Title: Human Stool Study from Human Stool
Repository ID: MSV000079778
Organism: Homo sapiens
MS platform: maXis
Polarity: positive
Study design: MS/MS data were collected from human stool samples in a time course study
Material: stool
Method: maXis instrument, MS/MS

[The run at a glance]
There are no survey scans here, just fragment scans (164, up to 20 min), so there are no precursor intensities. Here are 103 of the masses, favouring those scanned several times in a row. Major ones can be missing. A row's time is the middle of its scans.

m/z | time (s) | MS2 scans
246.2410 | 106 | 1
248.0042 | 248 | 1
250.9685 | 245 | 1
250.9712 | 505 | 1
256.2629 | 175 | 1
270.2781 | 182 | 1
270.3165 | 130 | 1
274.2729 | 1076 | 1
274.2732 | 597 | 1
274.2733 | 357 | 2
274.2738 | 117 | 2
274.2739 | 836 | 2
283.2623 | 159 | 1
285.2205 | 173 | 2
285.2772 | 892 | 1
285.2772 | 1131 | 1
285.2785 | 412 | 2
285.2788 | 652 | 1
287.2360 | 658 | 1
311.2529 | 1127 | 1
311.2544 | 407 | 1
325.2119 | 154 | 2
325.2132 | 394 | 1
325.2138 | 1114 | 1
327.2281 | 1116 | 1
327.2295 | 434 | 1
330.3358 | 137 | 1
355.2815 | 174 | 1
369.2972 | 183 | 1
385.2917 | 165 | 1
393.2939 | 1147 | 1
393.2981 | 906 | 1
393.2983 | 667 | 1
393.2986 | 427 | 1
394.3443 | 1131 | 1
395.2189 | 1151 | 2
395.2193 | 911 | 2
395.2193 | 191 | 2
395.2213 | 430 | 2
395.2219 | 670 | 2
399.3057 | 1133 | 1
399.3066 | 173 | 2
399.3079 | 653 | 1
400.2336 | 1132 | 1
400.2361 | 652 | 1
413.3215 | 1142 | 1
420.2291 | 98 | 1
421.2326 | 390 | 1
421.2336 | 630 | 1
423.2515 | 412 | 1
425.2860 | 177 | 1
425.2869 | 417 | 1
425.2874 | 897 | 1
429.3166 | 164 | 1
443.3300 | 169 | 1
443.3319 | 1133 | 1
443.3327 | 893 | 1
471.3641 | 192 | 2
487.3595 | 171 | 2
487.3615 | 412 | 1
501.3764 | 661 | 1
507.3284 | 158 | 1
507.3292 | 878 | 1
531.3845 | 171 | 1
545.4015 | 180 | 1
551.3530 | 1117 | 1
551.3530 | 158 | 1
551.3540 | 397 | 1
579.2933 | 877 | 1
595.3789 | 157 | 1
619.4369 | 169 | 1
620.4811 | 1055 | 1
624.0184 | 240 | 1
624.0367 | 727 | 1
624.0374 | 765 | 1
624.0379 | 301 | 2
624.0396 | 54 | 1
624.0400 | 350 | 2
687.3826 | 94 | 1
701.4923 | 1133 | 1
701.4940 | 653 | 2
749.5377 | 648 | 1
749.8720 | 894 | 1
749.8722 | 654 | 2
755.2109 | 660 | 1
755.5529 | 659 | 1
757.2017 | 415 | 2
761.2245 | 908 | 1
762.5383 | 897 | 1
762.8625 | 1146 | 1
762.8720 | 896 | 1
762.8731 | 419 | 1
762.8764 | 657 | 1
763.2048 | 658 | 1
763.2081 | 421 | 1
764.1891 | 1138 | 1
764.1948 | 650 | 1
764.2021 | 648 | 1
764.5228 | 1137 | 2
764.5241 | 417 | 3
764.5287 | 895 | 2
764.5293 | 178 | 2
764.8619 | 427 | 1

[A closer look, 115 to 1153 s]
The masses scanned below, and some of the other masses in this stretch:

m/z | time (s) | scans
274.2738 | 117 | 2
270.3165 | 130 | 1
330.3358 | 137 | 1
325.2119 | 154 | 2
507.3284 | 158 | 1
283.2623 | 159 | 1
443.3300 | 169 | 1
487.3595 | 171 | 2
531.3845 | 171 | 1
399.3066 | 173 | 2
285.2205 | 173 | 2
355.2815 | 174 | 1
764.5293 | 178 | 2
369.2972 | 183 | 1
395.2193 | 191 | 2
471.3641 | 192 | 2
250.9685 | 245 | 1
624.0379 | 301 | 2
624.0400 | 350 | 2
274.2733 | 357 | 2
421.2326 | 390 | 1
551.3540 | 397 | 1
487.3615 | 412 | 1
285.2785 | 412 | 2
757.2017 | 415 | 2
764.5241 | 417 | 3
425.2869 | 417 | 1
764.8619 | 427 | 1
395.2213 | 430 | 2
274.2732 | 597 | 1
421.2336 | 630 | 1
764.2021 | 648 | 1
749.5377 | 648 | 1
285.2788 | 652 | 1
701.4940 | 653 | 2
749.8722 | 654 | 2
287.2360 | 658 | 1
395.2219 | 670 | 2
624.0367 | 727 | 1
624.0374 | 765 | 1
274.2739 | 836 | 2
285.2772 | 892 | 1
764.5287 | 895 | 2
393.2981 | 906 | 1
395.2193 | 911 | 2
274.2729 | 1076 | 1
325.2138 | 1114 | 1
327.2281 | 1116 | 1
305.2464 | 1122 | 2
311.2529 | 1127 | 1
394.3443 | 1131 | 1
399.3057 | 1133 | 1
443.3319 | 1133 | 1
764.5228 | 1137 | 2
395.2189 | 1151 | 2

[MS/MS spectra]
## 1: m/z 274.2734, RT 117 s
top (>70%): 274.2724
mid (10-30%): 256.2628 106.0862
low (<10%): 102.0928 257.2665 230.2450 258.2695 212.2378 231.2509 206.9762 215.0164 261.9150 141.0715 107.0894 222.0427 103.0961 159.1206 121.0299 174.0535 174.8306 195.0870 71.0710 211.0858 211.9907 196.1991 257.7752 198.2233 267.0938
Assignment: Ion C16H36NO2+, likely [M+H]+ of C16H35NO2; structure open.
Fragment ions: 274.2724 C16H36NO2+ precursor; 256.2628 C16H34NO+ loss of H2O; 212.2378 C14H30N+ loss of C2H6O2; 198.2233 C13H28N+ loss of C3H8O2; 106.0862 C4H12NO2+; 102.0928 C5H12NO+
Candidates, with the chance of each: Palmitic acid, CCCCCCCCCCCCCCCC(=O)O as [M+NH4]+, p=0.13; Lauryldiethanolamine, CCCCCCCCCCCCN(CCO)CCO as [M+H]+, p=0.04; not listed, p=0.83

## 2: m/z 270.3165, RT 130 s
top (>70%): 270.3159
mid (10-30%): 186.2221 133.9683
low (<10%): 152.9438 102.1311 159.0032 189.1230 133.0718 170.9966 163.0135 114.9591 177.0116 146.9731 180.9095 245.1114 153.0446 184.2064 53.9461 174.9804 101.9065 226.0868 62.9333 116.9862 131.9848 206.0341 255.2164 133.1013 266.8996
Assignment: Ion formula probably C18H40N+.

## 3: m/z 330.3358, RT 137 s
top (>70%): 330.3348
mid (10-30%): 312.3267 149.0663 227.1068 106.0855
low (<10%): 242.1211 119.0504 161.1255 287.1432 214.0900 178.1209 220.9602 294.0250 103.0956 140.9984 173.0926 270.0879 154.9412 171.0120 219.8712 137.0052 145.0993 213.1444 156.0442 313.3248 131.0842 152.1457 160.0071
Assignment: Ion formula probably C20H44NO2+.

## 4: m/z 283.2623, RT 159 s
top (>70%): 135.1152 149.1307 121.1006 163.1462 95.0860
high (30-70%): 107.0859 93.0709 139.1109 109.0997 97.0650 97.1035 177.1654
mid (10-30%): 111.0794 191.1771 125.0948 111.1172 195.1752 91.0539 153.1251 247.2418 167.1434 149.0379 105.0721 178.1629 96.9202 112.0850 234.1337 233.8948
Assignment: Ion formula probably C18H35O2+.
Fragment ions: 247.2418 C18H31+ loss of 2 H2O; 195.1752 C13H23O+ loss of C5H12O; 167.1434 C11H19O+; 149.1307 C11H17+; 139.1109 C9H15O+; 135.1152 C10H15+; 125.0948 C8H13O+; 121.1006 C9H13+; 111.1172 C8H15+; 111.0794 C7H11O+; 109.0997 C8H13+; 107.0859 C8H11+; 97.0650 C6H9O+; 95.0860 C7H11+; 93.0709 C7H9+; 91.0539 C7H7+

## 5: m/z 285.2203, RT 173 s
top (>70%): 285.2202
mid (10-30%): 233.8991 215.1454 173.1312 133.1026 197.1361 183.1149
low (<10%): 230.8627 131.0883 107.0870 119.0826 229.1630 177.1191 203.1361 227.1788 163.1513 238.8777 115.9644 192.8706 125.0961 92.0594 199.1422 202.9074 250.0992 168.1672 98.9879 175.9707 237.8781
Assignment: Ion formula probably C20H29O+.

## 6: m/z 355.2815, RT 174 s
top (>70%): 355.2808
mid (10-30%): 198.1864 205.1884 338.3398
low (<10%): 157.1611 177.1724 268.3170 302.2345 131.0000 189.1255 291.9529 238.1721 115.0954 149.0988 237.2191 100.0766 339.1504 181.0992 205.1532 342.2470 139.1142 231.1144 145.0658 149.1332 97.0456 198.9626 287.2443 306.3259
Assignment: Ion formula probably C21H39O4+. This spectrum alone may not be enough to confirm it.

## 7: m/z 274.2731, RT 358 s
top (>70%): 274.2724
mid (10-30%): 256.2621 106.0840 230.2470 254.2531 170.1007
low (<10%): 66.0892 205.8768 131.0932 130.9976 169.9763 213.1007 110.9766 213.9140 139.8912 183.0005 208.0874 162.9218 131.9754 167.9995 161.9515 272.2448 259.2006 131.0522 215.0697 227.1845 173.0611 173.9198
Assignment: Ion formula probably C16H36NO2+.

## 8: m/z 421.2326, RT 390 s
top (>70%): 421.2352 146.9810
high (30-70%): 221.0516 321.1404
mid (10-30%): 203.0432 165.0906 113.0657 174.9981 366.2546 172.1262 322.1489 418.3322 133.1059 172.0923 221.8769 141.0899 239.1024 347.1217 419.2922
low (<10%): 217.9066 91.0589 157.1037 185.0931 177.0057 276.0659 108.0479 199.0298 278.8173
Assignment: Tentatively Tri(butoxyethyl)phosphate, CCCCOCCOP(=O)(OCCOCCCC)OCCOCCCC (C18H39O7P, [M+Na]+).

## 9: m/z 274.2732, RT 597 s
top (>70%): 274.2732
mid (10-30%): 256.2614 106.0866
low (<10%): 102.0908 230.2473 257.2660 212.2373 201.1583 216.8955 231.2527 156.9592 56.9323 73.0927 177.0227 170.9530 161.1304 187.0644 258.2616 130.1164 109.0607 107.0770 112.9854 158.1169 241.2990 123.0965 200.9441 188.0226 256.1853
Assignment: Ion formula probably C16H36NO2+.
Fragment ions: 274.2732 C16H36NO2+ precursor; 256.2614 C16H34NO+ loss of H2O; 230.2473 C14H32NO+ loss of C2H4O; 212.2373 C14H30N+ loss of C2H6O2; 106.0866 C4H12NO2+; 102.0908 C5H12NO+
Candidates, with the chance of each: Palmitic acid, CCCCCCCCCCCCCCCC(=O)O as [M+NH4]+, p=0.24; Lauryldiethanolamine, CCCCCCCCCCCCN(CCO)CCO as [M+H]+, p=0.05; not listed, p=0.71

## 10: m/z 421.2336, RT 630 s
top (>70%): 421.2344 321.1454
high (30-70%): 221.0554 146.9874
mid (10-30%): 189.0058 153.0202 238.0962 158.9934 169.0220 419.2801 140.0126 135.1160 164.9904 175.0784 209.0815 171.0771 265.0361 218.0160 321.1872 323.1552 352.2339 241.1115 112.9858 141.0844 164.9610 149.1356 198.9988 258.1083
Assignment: Best structure, with high confidence: Tri(butoxyethyl)phosphate, CCCCOCCOP(=O)(OCCOCCCC)OCCOCCCC (C18H39O7P, [M+Na]+).

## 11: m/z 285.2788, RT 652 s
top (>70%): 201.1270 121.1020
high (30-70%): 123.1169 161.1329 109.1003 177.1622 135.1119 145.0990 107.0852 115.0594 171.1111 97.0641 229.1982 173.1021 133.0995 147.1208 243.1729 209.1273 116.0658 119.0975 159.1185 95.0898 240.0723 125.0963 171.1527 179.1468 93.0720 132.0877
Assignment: Ion formula probably C18H37O2+.

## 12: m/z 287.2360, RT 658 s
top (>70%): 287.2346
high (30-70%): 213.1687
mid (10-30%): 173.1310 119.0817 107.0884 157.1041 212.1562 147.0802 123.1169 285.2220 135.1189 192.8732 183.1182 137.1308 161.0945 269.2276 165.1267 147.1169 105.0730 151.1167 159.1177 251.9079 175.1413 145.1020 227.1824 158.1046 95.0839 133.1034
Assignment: Ion formula probably C20H31O+. Much of the strong signal is not assigned to this ion.

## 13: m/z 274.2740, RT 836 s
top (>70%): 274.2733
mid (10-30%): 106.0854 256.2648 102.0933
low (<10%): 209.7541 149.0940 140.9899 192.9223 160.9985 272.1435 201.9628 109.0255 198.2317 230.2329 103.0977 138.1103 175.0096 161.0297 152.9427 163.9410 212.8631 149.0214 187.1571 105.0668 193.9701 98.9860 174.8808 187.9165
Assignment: Ion formula probably C16H36NO2+.

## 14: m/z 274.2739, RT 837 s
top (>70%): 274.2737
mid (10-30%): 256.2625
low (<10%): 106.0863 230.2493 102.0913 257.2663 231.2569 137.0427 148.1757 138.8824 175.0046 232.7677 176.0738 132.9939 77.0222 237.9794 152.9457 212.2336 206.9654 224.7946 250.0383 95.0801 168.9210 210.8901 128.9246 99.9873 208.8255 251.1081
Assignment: Ion formula probably C16H36NO2+.

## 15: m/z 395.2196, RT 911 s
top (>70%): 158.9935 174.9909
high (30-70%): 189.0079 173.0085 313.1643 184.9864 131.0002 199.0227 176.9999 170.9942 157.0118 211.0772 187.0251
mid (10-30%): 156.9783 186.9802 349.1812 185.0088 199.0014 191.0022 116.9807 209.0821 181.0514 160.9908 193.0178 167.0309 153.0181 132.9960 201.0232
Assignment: Precursor loses C2H6O to 349.1812.

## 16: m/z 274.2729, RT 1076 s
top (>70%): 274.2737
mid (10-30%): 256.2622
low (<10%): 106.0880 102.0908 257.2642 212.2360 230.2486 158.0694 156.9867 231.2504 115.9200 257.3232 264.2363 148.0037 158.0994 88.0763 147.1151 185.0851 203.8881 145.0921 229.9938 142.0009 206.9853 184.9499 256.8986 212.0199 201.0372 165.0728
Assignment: Ion formula probably C16H36NO2+.
Fragment ions: 274.2737 C16H36NO2+ precursor; 256.2622 C16H34NO+ loss of H2O; 230.2486 C14H32NO+ loss of C2H4O; 212.2360 C14H30N+ loss of C2H6O2; 106.0880 C4H12NO2+; 102.0908 C5H12NO+; 88.0763 C4H10NO+
Candidates, with the chance of each: Palmitic acid, CCCCCCCCCCCCCCCC(=O)O as [M+NH4]+, p=0.18; Lauryldiethanolamine, CCCCCCCCCCCCN(CCO)CCO as [M+H]+, p=0.09; not listed, p=0.73

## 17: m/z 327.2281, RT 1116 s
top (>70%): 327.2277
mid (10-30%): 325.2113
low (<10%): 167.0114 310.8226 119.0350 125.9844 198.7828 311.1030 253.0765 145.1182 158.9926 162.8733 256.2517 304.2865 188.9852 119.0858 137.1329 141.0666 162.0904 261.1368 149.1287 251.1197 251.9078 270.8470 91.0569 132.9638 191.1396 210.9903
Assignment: Ion formula probably C20H32NaO2+. This ion alone may not settle the call.

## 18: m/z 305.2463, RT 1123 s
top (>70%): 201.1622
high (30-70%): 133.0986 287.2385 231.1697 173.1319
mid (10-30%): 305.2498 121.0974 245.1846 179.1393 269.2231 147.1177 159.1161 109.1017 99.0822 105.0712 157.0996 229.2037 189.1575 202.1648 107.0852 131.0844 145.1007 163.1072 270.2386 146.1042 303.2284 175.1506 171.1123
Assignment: The ion is C20H33O2+.

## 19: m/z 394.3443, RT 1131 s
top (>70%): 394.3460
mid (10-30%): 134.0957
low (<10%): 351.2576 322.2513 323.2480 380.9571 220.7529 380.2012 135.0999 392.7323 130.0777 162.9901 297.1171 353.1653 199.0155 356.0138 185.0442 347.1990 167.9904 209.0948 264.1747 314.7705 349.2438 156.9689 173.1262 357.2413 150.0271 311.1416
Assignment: Ion formula probably C28H44N+. A better scan would help confirm this.

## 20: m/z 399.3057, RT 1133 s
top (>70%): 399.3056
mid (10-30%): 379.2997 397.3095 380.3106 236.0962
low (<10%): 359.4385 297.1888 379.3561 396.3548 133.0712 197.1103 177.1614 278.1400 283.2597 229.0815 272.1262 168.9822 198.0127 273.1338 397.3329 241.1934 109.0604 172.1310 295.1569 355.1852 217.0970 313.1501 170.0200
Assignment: Ion formula probably C28H40Na+. This ion alone may not settle the call.

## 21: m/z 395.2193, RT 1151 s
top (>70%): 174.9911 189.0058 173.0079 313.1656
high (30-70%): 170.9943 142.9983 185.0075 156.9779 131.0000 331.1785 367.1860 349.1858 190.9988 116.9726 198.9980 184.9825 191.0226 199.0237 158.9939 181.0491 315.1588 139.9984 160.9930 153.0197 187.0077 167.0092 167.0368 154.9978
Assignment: Likely metal adduct ion.

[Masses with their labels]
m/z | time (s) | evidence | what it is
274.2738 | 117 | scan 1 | probably C16H35NO2 [M+H]+
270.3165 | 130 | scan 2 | tentatively C18H40N+
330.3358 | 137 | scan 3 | tentatively C20H44NO2+
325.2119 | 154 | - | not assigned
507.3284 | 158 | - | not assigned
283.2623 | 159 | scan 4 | tentatively C18H35O2+
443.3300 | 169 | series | probably a PEG-type polymer or detergent, one of a series with steps of C2H4O
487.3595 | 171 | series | probably a PEG-type polymer or detergent, one of a series with steps of C2H4O
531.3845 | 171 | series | probably a PEG-type polymer or detergent, one of a series with steps of C2H4O
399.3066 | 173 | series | probably a PEG-type polymer or detergent, one of a series with steps of C2H4O
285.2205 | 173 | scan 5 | tentatively C20H29O+
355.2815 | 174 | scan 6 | tentatively C21H39O4+, in a PEG-type series, so probably a contaminant
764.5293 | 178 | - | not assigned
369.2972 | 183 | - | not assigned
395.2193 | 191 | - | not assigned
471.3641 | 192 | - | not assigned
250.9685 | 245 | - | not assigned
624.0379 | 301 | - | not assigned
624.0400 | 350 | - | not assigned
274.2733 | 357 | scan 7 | tentatively C16H36NO2+
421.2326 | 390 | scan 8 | tentatively Tri(butoxyethyl)phosphate, C18H39O7P [M+Na]+, usually a lab contaminant
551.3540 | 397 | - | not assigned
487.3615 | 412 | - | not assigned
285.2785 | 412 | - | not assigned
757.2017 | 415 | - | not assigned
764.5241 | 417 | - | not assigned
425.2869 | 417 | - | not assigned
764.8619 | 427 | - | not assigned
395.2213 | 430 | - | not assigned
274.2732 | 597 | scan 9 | tentatively C16H36NO2+
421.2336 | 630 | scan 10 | likely Tri(butoxyethyl)phosphate, C18H39O7P [M+Na]+, usually a lab contaminant
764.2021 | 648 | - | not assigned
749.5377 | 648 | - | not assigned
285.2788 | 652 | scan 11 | tentatively C18H37O2+
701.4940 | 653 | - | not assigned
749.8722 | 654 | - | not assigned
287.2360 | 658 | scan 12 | tentatively C20H31O+ (the spectrum may be mixed)
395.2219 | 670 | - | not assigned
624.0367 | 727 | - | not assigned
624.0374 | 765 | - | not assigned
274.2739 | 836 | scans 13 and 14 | tentatively C16H36NO2+
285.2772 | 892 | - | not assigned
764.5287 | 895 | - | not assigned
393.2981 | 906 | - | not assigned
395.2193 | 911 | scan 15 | not assigned
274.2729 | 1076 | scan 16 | tentatively C16H36NO2+
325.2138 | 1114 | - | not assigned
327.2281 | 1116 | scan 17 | tentatively C20H32NaO2+
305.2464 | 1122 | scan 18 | probably C20H33O2+
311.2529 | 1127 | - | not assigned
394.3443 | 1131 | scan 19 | tentatively C28H44N+
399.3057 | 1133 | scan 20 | tentatively C28H40Na+
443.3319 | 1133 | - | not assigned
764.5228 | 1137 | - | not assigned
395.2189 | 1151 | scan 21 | probably a metal adduct ion